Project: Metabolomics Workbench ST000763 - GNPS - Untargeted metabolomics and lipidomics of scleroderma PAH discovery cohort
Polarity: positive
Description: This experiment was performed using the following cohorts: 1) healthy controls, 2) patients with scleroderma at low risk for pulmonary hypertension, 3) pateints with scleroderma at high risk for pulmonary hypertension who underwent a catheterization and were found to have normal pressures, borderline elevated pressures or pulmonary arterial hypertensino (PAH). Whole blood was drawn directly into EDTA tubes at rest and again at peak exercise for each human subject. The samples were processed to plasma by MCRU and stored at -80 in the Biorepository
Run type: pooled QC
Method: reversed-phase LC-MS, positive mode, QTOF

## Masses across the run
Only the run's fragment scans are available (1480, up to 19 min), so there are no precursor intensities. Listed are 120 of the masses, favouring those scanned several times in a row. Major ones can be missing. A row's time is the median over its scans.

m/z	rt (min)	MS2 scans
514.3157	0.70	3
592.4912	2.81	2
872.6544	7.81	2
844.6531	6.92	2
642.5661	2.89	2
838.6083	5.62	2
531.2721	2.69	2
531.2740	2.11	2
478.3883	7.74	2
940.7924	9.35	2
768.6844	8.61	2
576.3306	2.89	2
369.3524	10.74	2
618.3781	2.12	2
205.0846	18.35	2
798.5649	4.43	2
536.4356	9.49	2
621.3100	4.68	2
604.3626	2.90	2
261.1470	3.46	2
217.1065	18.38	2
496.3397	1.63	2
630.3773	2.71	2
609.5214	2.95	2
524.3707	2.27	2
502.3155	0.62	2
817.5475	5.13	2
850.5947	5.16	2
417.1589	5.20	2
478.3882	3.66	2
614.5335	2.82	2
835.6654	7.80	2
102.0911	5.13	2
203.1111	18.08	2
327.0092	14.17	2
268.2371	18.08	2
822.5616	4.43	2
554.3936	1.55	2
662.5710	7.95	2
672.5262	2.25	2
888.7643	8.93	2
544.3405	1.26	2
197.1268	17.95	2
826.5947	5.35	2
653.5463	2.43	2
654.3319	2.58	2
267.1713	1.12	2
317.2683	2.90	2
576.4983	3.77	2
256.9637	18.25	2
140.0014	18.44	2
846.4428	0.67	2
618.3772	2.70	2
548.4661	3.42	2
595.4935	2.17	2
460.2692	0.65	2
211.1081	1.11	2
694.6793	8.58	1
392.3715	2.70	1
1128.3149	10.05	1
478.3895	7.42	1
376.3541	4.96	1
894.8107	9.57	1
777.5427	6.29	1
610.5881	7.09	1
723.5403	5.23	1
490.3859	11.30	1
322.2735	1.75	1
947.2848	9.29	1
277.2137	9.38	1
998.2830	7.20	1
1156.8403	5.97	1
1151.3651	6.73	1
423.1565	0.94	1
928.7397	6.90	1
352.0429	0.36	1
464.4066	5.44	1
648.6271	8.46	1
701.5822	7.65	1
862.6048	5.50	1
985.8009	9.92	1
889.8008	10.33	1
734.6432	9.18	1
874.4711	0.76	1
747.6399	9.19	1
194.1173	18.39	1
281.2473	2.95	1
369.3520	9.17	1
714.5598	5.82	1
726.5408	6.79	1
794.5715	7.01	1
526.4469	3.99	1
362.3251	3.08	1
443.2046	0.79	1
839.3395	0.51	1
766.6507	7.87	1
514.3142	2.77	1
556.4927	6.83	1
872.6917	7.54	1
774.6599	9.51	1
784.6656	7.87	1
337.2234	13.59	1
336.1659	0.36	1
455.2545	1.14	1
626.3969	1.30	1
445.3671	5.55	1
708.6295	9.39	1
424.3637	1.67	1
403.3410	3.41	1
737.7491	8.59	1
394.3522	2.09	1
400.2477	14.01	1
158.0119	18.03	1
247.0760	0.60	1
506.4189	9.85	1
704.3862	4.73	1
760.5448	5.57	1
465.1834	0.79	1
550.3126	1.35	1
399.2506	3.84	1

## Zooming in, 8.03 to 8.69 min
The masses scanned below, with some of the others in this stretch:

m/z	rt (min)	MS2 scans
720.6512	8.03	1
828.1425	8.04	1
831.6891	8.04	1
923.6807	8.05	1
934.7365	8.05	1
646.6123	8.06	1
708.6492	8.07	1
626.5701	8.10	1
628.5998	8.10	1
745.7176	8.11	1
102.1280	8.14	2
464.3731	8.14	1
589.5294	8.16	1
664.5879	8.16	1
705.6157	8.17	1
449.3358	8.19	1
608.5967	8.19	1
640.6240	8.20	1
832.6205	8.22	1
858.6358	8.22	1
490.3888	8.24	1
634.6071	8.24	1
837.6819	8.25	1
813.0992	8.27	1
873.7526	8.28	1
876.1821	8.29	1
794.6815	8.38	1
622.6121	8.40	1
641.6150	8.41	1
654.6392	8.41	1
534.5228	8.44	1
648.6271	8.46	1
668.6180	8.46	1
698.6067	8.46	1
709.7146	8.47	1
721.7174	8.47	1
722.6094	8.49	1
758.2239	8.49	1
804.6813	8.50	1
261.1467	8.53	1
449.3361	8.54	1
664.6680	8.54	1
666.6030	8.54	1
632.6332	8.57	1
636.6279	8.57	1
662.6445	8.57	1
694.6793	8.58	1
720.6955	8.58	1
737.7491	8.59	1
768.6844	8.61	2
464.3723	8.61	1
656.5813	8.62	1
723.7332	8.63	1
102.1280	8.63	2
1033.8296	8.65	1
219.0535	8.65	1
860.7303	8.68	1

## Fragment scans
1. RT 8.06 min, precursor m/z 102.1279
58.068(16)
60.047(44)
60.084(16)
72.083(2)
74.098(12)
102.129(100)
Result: Best ion formula, uncertain: C6H16N+.

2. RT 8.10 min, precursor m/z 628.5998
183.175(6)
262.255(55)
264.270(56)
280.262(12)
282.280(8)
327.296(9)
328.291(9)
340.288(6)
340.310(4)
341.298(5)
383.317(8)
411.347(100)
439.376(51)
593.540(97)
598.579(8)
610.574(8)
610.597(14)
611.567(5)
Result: Best ion formula, uncertain: C42H78NO2+. A better scan would help confirm this.

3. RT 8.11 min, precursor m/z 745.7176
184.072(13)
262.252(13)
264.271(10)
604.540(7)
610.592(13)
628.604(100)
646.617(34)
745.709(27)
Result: Tentative formulas, best first: C48H93N2O3+, score 0.59. The first would be C48H92N2O3 as [M+H]+. If C48H93N2O3+: peaks explained: 628.604 C42H78NO2+, 262.252 C18H32N+. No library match.

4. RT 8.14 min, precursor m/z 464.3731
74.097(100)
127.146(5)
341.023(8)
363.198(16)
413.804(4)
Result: Best ion formula, uncertain: C28H50NO4+. Confidence 0.76. Class: Steroids and steroid derivatives.
Annotated peaks: 74.097 = C4H12N+

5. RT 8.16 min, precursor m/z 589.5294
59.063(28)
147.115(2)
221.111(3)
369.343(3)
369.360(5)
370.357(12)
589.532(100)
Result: Best ion formula, uncertain: C37H69N2O3+. This ion alone may not settle the call.

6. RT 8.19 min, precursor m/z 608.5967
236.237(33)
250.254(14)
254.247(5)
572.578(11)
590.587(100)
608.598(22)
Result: A weak lead: Cer 39:1;O2, C39H77NO3, [M+H]+. Confidence 0.62.
Annotated peaks: 236.237 = C16H30N+ | 250.254 = C17H32N+ | 254.247 = C16H32NO+ | 572.578 = C39H74NO+ | 590.587 = C39H76NO2+ | 608.598 = C39H78NO3+ precursor

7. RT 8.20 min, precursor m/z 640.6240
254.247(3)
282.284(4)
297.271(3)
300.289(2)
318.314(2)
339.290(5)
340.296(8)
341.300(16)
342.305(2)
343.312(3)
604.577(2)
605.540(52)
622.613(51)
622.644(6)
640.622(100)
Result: Composition C40H82NO4+; not identified further.

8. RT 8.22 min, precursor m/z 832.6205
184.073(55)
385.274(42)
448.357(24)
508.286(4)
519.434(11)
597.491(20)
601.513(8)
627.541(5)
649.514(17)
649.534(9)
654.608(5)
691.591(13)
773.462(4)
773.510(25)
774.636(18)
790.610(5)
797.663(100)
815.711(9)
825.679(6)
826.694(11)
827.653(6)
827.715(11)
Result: Composition C49H87NO7P+; not identified further. A better scan would help confirm this.

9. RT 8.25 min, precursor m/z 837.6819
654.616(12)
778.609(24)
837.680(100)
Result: Probably SM 42:1;O2, C47H95N2O6P, as [M+Na]+. Confidence 0.86.
Annotated peaks: 778.609 = C44H86NNaO6P+ | 837.680 = C47H95N2NaO6P+ precursor

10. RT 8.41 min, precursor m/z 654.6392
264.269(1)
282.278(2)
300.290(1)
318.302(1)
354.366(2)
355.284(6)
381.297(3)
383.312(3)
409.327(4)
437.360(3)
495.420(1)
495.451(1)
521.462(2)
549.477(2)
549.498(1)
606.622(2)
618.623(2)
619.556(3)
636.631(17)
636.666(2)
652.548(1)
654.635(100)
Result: Losses from the precursor: H2O to 636.631. Tentative formulas, best first: C41H84NO4+, score 0.91. The first would be C41H83NO4 as [M+H]+. If C41H84NO4+: assigned ions: 636.631 C41H82NO3+, 606.622 C40H80NO2+, 355.284 C21H39O4+, 318.302 C18H40NO3+, 300.290 C18H38NO2+, 282.278 C18H36NO+, 264.269 C18H34N+. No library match.

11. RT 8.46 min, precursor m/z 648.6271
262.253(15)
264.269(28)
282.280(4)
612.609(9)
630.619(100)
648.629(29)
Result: A weak lead: Cer 42:2;O2, C42H81NO3, [M+H]+. Confidence 0.55.
Annotated peaks: 262.253 = C18H32N+ | 264.269 = C18H34N+ | 282.280 = C18H36NO+ | 612.609 = C42H78NO+ | 630.619 = C42H80NO2+ | 648.629 = C42H82NO3+ precursor

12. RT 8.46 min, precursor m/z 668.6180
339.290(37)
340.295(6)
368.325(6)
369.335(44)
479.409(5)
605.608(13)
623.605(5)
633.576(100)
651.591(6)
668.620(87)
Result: Best ion formula, uncertain: C41H82NO5+. A better scan would help confirm this.

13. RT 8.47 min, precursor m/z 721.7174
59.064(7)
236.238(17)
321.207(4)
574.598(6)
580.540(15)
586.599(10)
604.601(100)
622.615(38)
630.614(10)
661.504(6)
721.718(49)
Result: Tentative formulas, best first: C46H93N2O3+, score 0.29. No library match.

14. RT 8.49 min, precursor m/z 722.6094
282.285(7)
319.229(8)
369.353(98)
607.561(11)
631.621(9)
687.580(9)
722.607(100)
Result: Probably CE 20:4;O2, C47H76O4, as [M+NH4]+. Confidence 0.89.
Annotated peaks: 369.353 = C27H45+ | 631.621 = C46H79+ | 722.607 = C47H80NO4+ precursor

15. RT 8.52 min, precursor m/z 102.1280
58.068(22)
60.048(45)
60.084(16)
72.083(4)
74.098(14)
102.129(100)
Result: Best ion formula, uncertain: C6H16N+.

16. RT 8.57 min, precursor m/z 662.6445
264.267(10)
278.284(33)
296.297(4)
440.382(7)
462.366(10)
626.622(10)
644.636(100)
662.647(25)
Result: A weak lead: Cer 43:2;O2, C43H83NO3, [M+H]+. Confidence 0.58.
Annotated peaks: 278.284 = C19H36N+ | 296.297 = C19H38NO+ | 626.622 = C43H80NO+ | 644.636 = C43H82NO2+ | 662.647 = C43H84NO3+ precursor

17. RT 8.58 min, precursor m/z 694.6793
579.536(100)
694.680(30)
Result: Likely inorganic or metal-containing ion. Confidence 0.80.

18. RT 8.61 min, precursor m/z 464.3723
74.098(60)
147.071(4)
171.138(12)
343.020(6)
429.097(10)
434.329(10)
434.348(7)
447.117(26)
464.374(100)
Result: Best ion formula, uncertain: C28H50NO4+. A better scan would help confirm this.

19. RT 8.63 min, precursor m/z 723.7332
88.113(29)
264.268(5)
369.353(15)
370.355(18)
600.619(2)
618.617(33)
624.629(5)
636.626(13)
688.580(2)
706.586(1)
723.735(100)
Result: Fragments with one fitting formula: 88.113 C5H14N+. Tentative formulas, best first: C46H95N2O3+, score 0.43. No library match.

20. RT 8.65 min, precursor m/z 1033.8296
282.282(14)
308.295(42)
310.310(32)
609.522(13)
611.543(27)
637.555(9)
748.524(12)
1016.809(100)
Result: Best ion formula, uncertain: C61H114N2O8P+. Confidence 0.65.
Annotated peaks: 308.295 = C20H38NO+ | 310.310 = C20H40NO+ | 1016.809 = C61H111NO8P+
Chance of each structure for C61H110NO8P [M+NH4]+: CCC=CCC=CCC=CCC=CCC=CCCCCCCCCCCCCCCCCCCCCCC(=O)OCC(O)COP(=O)(O)OCCNC(=O)CCCCCCCCCC=CCCCCCC 14% | CCCCC=CCCCCCCCCCCCCOCC(COP(=O)(O)OCCNC(=O)CCCCCCCCCC=CCCCCCC)OC(=O)CCCC=CCC=CCC=CCC=CCCCCC 12% | none of these 74%

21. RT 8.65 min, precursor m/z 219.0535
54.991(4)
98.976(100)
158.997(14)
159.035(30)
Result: Likely metal adduct ion. Confidence 0.60.

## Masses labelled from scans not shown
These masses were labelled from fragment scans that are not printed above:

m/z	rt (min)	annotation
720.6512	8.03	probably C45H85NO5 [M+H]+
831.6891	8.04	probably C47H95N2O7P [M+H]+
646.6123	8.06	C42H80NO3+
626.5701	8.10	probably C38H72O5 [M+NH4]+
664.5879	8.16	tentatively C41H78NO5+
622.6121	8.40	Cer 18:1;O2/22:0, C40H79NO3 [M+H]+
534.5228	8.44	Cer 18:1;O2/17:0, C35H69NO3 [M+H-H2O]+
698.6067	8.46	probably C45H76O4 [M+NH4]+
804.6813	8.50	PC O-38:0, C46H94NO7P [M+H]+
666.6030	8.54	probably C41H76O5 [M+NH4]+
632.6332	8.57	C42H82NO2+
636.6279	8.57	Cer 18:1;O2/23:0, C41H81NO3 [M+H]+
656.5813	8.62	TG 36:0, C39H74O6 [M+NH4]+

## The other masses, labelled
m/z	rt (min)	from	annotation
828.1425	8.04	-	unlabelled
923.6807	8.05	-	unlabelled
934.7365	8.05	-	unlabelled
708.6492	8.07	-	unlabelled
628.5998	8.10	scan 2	tentatively C42H78NO2+
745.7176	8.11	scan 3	unlabelled
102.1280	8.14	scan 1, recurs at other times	tentatively C6H16N+ (perhaps background, or a peak's tail)
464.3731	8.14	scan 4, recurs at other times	tentatively C28H50NO4+ (perhaps background, or a peak's tail)
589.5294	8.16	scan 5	tentatively C37H69N2O3+
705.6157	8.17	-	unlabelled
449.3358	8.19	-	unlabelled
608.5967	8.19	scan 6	tentatively Cer 39:1;O2, C39H77NO3 [M+H]+
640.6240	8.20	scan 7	probably C40H82NO4+
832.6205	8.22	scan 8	probably C49H87NO7P+
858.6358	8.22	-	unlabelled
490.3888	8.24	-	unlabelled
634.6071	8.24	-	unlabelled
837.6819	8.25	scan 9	likely SM 42:1;O2, C47H95N2O6P [M+Na]+
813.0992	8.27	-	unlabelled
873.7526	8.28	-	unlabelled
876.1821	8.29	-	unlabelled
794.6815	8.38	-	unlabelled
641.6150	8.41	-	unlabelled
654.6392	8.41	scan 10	unlabelled
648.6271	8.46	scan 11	tentatively Cer 42:2;O2, C42H81NO3 [M+H]+
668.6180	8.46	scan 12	tentatively C41H82NO5+
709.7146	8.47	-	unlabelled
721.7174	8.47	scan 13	unlabelled
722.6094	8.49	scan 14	likely CE 20:4;O2, C47H76O4 [M+NH4]+
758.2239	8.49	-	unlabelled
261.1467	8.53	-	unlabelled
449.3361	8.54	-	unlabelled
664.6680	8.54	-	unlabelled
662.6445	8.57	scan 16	tentatively Cer 43:2;O2, C43H83NO3 [M+H]+
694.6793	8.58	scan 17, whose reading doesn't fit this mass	unlabelled
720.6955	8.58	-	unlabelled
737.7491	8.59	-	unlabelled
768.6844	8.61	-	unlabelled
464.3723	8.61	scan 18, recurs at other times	tentatively C28H50NO4+ (perhaps background, or a peak's tail)
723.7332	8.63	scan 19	unlabelled
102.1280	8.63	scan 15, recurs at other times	tentatively C6H16N+ (perhaps background, or a peak's tail)
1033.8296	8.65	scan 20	tentatively C61H114N2O8P+
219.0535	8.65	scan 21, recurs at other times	probably a metal adduct ion (perhaps background, or a peak's tail)
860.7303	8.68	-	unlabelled